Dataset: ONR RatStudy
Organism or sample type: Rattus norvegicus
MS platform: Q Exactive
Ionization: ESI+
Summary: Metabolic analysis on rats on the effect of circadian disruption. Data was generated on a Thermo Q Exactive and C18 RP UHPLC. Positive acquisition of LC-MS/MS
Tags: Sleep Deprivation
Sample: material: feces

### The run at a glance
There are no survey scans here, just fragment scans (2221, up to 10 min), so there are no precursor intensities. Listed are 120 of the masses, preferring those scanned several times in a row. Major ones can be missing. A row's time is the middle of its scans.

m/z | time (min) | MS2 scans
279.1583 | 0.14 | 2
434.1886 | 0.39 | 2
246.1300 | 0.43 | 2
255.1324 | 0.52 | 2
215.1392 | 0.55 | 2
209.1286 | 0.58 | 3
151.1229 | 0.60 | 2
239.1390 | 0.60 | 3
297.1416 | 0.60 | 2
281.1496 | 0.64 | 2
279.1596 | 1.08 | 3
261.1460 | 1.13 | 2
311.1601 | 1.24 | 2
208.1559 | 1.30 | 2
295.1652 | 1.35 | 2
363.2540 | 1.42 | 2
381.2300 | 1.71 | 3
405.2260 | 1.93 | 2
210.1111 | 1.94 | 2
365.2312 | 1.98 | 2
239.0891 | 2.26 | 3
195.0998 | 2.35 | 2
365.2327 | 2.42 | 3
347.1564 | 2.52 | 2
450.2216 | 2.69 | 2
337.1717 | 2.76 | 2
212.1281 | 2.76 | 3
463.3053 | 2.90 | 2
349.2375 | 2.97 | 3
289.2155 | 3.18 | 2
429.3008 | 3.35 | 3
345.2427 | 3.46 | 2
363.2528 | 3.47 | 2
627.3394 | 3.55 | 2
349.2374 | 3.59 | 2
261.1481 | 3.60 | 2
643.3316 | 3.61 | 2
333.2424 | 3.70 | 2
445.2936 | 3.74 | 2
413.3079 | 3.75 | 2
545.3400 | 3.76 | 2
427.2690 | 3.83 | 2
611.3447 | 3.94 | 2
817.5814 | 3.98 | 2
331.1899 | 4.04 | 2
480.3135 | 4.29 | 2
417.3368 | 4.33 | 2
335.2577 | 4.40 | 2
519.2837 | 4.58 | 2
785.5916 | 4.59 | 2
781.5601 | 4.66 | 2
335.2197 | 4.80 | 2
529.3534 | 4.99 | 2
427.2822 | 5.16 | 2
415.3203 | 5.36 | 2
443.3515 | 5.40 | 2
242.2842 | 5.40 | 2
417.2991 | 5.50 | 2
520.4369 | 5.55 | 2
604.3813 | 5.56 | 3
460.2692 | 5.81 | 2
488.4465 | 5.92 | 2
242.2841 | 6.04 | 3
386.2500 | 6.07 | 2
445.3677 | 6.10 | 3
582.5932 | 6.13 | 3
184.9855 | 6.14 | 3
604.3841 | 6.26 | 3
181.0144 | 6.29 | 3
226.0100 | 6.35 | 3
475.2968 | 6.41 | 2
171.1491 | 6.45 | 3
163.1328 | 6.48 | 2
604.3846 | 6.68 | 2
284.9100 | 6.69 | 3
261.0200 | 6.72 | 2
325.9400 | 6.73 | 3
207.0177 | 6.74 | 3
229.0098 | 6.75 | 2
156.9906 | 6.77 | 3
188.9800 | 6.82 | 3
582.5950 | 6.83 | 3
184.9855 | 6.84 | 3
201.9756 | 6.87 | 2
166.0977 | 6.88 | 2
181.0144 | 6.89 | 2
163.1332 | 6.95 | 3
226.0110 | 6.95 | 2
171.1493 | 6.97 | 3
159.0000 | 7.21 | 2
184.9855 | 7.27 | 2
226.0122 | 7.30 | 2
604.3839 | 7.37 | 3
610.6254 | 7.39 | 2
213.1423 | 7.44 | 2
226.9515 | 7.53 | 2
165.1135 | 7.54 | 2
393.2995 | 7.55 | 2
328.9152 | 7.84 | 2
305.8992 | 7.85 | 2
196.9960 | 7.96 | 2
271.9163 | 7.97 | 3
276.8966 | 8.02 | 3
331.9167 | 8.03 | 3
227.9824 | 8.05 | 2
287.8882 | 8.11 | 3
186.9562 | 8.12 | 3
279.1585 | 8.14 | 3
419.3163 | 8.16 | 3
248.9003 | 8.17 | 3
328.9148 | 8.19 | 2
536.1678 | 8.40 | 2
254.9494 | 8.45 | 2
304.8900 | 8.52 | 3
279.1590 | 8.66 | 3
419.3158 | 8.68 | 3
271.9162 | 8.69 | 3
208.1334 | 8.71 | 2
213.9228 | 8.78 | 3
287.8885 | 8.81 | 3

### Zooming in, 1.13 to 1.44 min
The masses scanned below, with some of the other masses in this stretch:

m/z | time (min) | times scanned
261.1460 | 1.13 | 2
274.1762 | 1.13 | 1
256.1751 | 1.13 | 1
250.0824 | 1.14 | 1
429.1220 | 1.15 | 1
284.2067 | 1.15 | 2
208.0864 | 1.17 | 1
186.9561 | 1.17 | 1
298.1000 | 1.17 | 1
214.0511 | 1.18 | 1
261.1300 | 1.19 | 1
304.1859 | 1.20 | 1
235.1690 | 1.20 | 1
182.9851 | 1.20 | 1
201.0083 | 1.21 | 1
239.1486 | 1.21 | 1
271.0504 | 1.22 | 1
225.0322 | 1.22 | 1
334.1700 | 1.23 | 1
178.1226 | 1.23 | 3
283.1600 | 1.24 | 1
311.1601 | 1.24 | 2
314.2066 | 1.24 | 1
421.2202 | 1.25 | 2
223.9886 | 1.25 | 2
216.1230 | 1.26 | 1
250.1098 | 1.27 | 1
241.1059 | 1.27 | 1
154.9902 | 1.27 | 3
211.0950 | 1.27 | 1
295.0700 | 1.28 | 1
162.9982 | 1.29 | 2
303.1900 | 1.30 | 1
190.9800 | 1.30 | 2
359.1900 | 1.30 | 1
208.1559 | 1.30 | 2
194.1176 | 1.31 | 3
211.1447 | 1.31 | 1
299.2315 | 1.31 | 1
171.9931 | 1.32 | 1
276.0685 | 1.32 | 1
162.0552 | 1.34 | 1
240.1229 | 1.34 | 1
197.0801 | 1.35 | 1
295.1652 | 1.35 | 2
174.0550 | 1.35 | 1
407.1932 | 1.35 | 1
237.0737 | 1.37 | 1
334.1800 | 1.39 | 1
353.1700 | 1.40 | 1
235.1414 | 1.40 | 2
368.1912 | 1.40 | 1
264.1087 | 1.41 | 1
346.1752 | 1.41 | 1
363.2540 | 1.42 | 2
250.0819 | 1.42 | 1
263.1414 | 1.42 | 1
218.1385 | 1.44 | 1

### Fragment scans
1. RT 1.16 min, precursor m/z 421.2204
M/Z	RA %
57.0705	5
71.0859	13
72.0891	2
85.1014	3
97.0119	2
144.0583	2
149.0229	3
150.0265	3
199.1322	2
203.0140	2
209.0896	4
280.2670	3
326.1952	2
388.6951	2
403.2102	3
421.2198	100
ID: Tentative composition C21H34NaO7+. This scan alone may not settle the call. (p = 0.62).
Peak assignments: 57.0705 C4H9+; 71.0859 C5H11+; 85.1014 C6H13+; 149.0229 C8H5O3+; 199.1322 C11H19O3+; 403.2102 C21H32NaO6+ (H2O lost); 421.2198 C21H34NaO7+ (precursor)

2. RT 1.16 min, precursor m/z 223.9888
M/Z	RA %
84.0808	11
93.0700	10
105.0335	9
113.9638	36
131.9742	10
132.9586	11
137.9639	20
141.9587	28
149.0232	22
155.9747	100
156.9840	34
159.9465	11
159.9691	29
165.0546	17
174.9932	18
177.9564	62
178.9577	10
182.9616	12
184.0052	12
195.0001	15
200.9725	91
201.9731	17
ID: Likely inorganic or metal-containing ion. (p = 0.80)

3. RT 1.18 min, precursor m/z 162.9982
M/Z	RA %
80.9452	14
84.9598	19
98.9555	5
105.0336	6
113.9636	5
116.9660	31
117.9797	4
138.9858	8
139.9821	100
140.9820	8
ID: Likely inorganic or metal-containing ion. (p = 0.80)

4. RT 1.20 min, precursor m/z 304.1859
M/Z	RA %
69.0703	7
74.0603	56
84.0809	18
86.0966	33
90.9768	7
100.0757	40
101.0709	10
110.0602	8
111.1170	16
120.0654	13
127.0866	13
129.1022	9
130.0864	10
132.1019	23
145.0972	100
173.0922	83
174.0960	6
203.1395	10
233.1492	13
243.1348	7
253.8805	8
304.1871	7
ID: Ion C13H26N3O5+, likely [M+H]+ of C13H25N3O5; structure open. (p = 0.98). Class: Polypeptides.
Candidates for C13H25N3O5 [M+H]+, with the chance of each: Ala-Thr-Leu, CC(C)CC(NC(=O)C(NC(=O)C(C)N)C(C)O)C(=O)O 0.11; Thr-Ala-Leu, CC(C)CC(NC(=O)C(C)NC(=O)C(N)C(C)O)C(=O)O 0.06; Ala-Thr-Ile, CCC(C)C(NC(=O)C(NC(=O)C(C)N)C(C)O)C(=O)O 0.04; something else 0.79
Peak assignments: 69.0703 C5H9+; 74.0603 C3H8NO+; 84.0809 C5H10N+; 86.0966 C5H12N+; 100.0757 C5H10NO+; 101.0709 C4H9N2O+; 110.0602 C6H8NO+ (C7H18N2O4 lost); 111.1170 C8H15+ (C5H11N3O5 lost); 120.0654 C4H10NO3+ (C9H16N2O2 lost); 127.0866 C6H11N2O+ (C7H15NO4 lost); 129.1022 C6H13N2O+ (C7H13NO4 lost); 130.0864 C6H12NO2+ (C7H14N2O3 lost); 132.1019 C6H14NO2+ (C7H12N2O3 lost); 145.0972 C6H13N2O2+ (C7H13NO3 lost); 173.0922 C7H13N2O3+ (C6H13NO2 lost); 203.1395 C9H19N2O3+ (C4H7NO2 lost); 233.1492 C10H21N2O4+ (C3H5NO lost); 243.1348 C11H19N2O4+ (C2H7NO lost); 304.1871 C13H26N3O5+ (precursor)

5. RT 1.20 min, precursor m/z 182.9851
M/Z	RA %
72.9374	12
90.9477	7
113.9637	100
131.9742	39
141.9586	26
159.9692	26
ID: Likely inorganic or metal-containing ion. (p = 0.80)

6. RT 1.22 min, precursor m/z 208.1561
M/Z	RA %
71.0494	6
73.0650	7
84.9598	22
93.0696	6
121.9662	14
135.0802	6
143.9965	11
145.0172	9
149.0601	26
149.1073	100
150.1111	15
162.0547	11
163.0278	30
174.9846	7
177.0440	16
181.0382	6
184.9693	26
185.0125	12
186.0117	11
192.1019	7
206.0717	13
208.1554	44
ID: Tentative composition C10H18N5+. The call may need more than this one scan.

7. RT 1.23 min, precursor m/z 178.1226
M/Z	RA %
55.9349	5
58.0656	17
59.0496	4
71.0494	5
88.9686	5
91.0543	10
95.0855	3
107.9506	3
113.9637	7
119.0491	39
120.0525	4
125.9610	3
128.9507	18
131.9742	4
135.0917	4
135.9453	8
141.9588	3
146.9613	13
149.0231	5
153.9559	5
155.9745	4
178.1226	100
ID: [M]+ of C11H16NO; a weak lead is trimethyl(phenacyl)azanium, C[N+](C)(C)CC(=O)c1ccccc1 or something close to it.

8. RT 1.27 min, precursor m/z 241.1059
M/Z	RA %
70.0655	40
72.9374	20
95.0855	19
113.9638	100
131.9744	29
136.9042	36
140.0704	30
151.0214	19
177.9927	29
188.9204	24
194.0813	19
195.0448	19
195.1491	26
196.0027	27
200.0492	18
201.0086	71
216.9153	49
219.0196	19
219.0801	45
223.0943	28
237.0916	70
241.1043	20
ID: Losses from the precursor: H2O to 223.0943. By mass alone: 95.0855 C7H11+, 70.0655 C4H8N+. Commonly read as 70.0655 (proline immonium), though other structures fit.

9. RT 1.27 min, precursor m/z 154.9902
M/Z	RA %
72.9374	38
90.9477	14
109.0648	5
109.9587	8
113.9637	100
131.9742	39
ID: Likely inorganic or metal-containing ion. (p = 0.80)

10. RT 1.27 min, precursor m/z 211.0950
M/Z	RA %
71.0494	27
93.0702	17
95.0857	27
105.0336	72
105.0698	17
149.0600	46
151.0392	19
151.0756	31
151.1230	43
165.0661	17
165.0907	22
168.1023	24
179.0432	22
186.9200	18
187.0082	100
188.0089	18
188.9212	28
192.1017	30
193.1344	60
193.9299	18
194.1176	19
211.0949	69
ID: Losses from the precursor: CH2O2 to 165.0907. By mass alone: 105.0698 C8H9+, 95.0857 C7H11+, 93.0702 C7H9+.

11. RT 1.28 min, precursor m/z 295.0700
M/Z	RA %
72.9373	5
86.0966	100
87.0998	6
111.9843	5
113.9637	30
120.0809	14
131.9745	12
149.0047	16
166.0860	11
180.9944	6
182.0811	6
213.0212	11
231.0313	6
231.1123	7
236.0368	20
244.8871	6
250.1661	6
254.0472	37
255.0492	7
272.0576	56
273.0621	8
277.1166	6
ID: By mass alone: 120.0809 C8H10N+, 86.0966 C5H12N+. Commonly read as 86.0966 (leucine or isoleucine immonium), though other structures fit.

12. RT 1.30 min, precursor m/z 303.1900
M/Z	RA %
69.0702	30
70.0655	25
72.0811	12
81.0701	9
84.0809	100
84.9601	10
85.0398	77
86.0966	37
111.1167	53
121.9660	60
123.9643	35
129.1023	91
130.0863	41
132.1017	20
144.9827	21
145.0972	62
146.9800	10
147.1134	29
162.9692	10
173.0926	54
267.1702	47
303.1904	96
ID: Tentative composition C14H27N2O5+. (p = 0.72).
Peak assignments: 69.0702 C5H9+; 70.0655 C4H8N+; 72.0811 C4H10N+; 81.0701 C6H9+; 84.0809 C5H10N+; 85.0398 C3H5N2O+; 86.0966 C5H12N+; 111.1167 C8H15+ (C6H12N2O5 lost); 129.1023 C6H13N2O+ (C8H14O4 lost); 130.0863 C6H12NO2+ (C8H15NO3 lost); 132.1017 C6H14NO2+ (C8H13NO3 lost); 145.0972 C6H13N2O2+ (C8H14O3 lost); 147.1134 C6H15N2O2+ (C8H12O3 lost); 173.0926 C7H13N2O3+ (C7H14O2 lost); 267.1702 C14H23N2O3+ (2 H2O lost); 303.1904 C14H27N2O5+ (precursor)

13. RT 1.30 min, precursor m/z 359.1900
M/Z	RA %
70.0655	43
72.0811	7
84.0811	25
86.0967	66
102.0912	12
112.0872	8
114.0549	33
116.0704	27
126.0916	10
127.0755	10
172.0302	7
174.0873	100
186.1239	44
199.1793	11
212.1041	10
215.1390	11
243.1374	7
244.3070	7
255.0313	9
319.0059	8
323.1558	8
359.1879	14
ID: By mass alone: 116.0704 C5H10NO2+, 114.0549 C5H8NO2+, 86.0967 C5H12N+, 84.0811 C5H10N+, 72.0811 C4H10N+, 70.0655 C4H8N+. Commonly read as 86.0967 (leucine or isoleucine immonium), 84.0811 (lysine or pipecolate immonium), 70.0655 (proline immonium), though other structures fit.

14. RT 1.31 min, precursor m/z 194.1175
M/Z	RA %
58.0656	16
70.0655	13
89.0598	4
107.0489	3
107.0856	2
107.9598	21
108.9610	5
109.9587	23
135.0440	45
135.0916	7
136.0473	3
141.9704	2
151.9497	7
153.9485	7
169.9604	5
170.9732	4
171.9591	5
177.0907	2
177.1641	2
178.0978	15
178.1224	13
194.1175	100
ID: Ion C11H16NO2+, likely [M+H]+ of C11H15NO2; structure open.

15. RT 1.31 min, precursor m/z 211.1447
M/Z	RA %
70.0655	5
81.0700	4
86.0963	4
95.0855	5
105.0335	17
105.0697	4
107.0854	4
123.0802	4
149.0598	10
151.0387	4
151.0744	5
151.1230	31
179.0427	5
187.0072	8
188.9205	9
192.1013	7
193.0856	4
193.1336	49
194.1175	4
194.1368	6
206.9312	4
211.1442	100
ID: Tentative composition C11H19N2O2+. This scan alone may not settle the call. (p = 0.65).
Peak assignments: 70.0655 C4H8N+ (C7H11NO2 lost); 81.0700 C6H9+ (C5H10N2O2 lost); 86.0963 C5H12N+ (C6H7NO2 lost); 95.0855 C7H11+ (C4H8N2O2 lost); 105.0335 C7H5O+; 105.0697 C8H9+ (C3H10N2O2 lost); 107.0854 C8H11+ (C3H8N2O2 lost); 123.0802 C8H11O+ (C3H8N2O lost); 151.0744 C9H11O2+ (C2H8N2 lost); 151.1230 C9H15N2+ (C2H4O2 lost); 193.1336 C11H17N2O+ (H2O lost); 194.1175 C11H16NO2+ (NH3 lost); 211.1442 C11H19N2O2+ (precursor)

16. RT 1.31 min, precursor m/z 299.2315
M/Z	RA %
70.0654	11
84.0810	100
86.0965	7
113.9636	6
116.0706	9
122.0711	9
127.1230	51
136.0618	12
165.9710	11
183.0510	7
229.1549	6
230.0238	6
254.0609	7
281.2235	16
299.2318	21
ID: A weak lead: FA 10:1 amide of lysine, C16H30N2O3, [M+H]+. (p = 0.59).
Peak assignments: 70.0654 C4H8N+; 84.0810 C5H10N+; 86.0965 C5H12N+; 116.0706 C5H10NO2+ (C11H21NO lost); 127.1230 C7H15N2+ (C9H16O3 lost); 229.1549 C11H21N2O3+ (C5H10 lost); 281.2235 C16H29N2O2+ (H2O lost); 299.2318 C16H31N2O3+ (precursor)

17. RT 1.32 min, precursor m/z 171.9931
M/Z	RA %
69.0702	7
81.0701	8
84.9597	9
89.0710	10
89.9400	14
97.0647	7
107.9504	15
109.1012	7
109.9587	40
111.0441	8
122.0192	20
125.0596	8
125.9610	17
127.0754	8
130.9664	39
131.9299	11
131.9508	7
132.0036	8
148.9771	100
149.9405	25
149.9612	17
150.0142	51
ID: Likely inorganic or metal-containing ion. This scan alone may not settle the call. (p = 0.78)

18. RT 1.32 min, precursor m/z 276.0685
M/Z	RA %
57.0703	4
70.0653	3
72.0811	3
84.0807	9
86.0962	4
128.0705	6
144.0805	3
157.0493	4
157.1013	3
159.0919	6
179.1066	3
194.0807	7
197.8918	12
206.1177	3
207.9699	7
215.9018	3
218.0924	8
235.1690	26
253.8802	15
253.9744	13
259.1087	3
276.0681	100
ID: By mass alone: 157.1013 C12H13+, 144.0805 C10H10N+, 72.0811 C4H10N+, 70.0653 C4H8N+, 57.0703 C4H9+.

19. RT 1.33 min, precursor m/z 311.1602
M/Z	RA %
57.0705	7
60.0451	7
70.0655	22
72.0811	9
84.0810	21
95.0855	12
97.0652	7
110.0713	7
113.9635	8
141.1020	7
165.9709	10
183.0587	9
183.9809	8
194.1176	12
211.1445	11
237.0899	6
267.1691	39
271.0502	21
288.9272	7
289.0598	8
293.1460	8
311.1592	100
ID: Ion C15H23N2O5+, likely [M+H]+ of C15H22N2O5; structure open. This scan alone may not settle the call. (p = 0.74).
Peak assignments: 57.0705 C4H9+; 60.0451 C2H6NO+; 70.0655 C4H8N+; 72.0811 C4H10N+; 84.0810 C5H10N+; 95.0855 C7H11+; 97.0652 C6H9O+; 141.1020 C7H13N2O+ (C8H10O4 lost); 194.1176 C11H16NO2+ (C4H7NO3 lost); 211.1445 C11H19N2O2+ (C4H4O3 lost); 267.1691 C14H23N2O3+ (CO2 lost); 311.1592 C15H23N2O5+ (precursor)

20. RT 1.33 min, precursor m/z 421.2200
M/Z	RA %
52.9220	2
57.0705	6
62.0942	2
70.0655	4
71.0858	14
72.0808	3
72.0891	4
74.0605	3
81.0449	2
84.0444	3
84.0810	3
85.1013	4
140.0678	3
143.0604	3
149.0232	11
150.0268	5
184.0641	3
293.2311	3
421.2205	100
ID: By mass alone: 143.0604 C9H7N2+, 85.1013 C6H13+, 84.0810 C5H10N+, 84.0444 C4H6NO+, 81.0449 C4H5N2+, 74.0605 C3H8NO+, 72.0808 C4H10N+, 71.0858 C5H11+, 70.0655 C4H8N+, 57.0705 C4H9+. Commonly read as 84.0810 (lysine or pipecolate immonium), 84.0444 (glutamate or glutamine fragment), 70.0655 (proline immonium), though other structures fit.

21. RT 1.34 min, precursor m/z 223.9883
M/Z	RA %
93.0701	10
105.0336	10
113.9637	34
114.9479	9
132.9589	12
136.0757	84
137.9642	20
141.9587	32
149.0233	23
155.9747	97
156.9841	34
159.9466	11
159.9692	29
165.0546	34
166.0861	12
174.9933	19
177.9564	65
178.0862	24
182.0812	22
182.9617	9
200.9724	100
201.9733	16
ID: Likely inorganic or metal-containing ion. (p = 0.80)

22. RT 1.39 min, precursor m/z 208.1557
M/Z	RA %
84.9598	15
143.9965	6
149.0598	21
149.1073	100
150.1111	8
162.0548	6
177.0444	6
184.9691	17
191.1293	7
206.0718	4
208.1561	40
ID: Tentative composition C10H18N5+. The call may need more than this one scan. (p = 0.75).
Candidates for C10H17N5 [M+H]+, with the chance of each: 2-[4-(pyridin-2-ylamino)butyl]guanidine, NC(N)=NCCCCNc1ccccn1 0.10; something else 0.90
Peak assignments: 149.1073 C9H13N2+ (CH5N3 lost); 191.1293 C10H15N4+ (NH3 lost); 208.1561 C10H18N5+ (precursor)

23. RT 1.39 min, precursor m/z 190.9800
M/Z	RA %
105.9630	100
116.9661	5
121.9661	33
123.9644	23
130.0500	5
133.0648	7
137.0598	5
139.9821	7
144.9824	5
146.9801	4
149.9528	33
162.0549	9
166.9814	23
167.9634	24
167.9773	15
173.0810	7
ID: Likely inorganic or metal-containing ion. (p = 0.80)

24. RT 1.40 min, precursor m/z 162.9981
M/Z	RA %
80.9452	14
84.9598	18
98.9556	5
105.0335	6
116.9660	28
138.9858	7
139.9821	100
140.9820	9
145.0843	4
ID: Likely inorganic or metal-containing ion. (p = 0.80)

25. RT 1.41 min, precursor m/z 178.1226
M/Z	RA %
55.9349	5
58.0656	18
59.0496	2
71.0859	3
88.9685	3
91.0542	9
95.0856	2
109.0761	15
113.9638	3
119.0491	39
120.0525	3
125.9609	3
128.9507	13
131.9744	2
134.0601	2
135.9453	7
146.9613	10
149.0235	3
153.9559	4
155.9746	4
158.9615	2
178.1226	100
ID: [M]+ of C11H16NO; a weak lead is trimethyl(phenacyl)azanium, C[N+](C)(C)CC(=O)c1ccccc1 or something close to it. (p = 0.51).
Candidates for C11H16NO [M]+, with the chance of each: trimethyl(phenacyl)azanium, C[N+](C)(C)CC(=O)c1ccccc1 0.36; something else 0.64
Peak assignments: 58.0656 C3H8N+ (C8H8O lost); 59.0496 C3H7O+ (C8H9N lost); 71.0859 C5H11+ (C6H5NO lost); 91.0542 C7H7+ (C4H9NO lost); 95.0856 C7H11+ (C4H5NO lost); 119.0491 C8H7O+ (C3H9N lost); 134.0601 C8H8NO+ (C3H8 lost); 178.1226 C11H16NO+ (precursor)

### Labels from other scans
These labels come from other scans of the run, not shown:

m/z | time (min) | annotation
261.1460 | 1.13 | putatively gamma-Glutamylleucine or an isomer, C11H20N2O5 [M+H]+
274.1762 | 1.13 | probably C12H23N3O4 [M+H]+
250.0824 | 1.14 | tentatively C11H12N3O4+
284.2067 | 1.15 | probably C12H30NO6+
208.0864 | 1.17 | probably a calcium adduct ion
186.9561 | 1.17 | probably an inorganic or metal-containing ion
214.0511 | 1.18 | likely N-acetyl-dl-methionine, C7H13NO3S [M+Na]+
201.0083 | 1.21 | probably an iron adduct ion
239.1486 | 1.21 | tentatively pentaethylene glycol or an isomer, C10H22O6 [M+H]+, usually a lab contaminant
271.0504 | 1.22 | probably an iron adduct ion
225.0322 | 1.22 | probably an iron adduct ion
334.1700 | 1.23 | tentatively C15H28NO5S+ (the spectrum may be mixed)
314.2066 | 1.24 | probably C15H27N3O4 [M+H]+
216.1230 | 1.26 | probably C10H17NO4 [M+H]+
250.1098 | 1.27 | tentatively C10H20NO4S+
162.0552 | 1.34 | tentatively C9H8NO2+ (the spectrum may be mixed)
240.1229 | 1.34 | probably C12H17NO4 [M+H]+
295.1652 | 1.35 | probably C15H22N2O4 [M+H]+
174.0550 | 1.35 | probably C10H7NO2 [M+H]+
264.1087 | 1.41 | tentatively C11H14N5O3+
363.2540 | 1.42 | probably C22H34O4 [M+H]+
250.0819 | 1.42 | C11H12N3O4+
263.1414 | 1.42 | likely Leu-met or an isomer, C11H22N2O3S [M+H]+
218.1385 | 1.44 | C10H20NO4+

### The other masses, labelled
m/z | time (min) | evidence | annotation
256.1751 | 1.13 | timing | probably [M+NH4]+ of the molecule that gives 239.1486 (tentatively pentaethylene glycol or an isomer), usually a lab contaminant
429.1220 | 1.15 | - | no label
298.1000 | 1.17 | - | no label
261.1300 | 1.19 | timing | probably [M+Na]+ of the molecule that gives 239.1486 (tentatively pentaethylene glycol or an isomer), usually a lab contaminant
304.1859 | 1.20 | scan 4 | probably C13H25N3O5 [M+H]+
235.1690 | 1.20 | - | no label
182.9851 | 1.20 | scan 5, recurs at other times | probably an inorganic or metal-containing ion (perhaps background, or a peak's tail)
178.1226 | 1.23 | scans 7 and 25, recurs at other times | tentatively trimethyl(phenacyl)azanium or an isomer, C11H16NO [M]+ (perhaps background, or a peak's tail)
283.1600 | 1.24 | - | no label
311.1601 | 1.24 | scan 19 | probably C15H22N2O5 [M+H]+
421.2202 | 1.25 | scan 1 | tentatively C21H34NaO7+
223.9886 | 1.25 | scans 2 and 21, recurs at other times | probably an inorganic or metal-containing ion (perhaps background, or a peak's tail)
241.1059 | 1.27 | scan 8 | no label
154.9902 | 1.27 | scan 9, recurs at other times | probably an inorganic or metal-containing ion (perhaps background, or a peak's tail)
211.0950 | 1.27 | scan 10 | no label
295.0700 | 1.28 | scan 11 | no label
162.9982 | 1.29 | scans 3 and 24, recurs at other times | probably an inorganic or metal-containing ion (perhaps background, or a peak's tail)
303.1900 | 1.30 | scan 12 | tentatively C14H27N2O5+
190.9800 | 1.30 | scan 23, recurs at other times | probably an inorganic or metal-containing ion (perhaps background, or a peak's tail)
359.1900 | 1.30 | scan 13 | no label
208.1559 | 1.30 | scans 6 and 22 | tentatively C10H18N5+
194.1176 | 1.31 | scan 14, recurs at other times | probably C11H15NO2 [M+H]+ (perhaps background, or a peak's tail)
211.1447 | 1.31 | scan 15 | tentatively C11H19N2O2+
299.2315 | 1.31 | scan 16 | tentatively FA 10:1 amide of lysine, C16H30N2O3 [M+H]+
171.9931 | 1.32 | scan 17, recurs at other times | probably an inorganic or metal-containing ion (perhaps background, or a peak's tail)
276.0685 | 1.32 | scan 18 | no label
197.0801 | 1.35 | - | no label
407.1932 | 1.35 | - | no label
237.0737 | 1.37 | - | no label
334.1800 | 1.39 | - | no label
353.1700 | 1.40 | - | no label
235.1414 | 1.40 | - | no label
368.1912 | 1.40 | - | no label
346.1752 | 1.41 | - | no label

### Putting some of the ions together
- At 1.21 min, 3 masses probably come from one molecule, tentatively pentaethylene glycol or an isomer (C10H22O6), usually a lab contaminant: 239.1486 [M+H]+, 261.1300 [M+Na]+ and 256.1751 [M+NH4]+.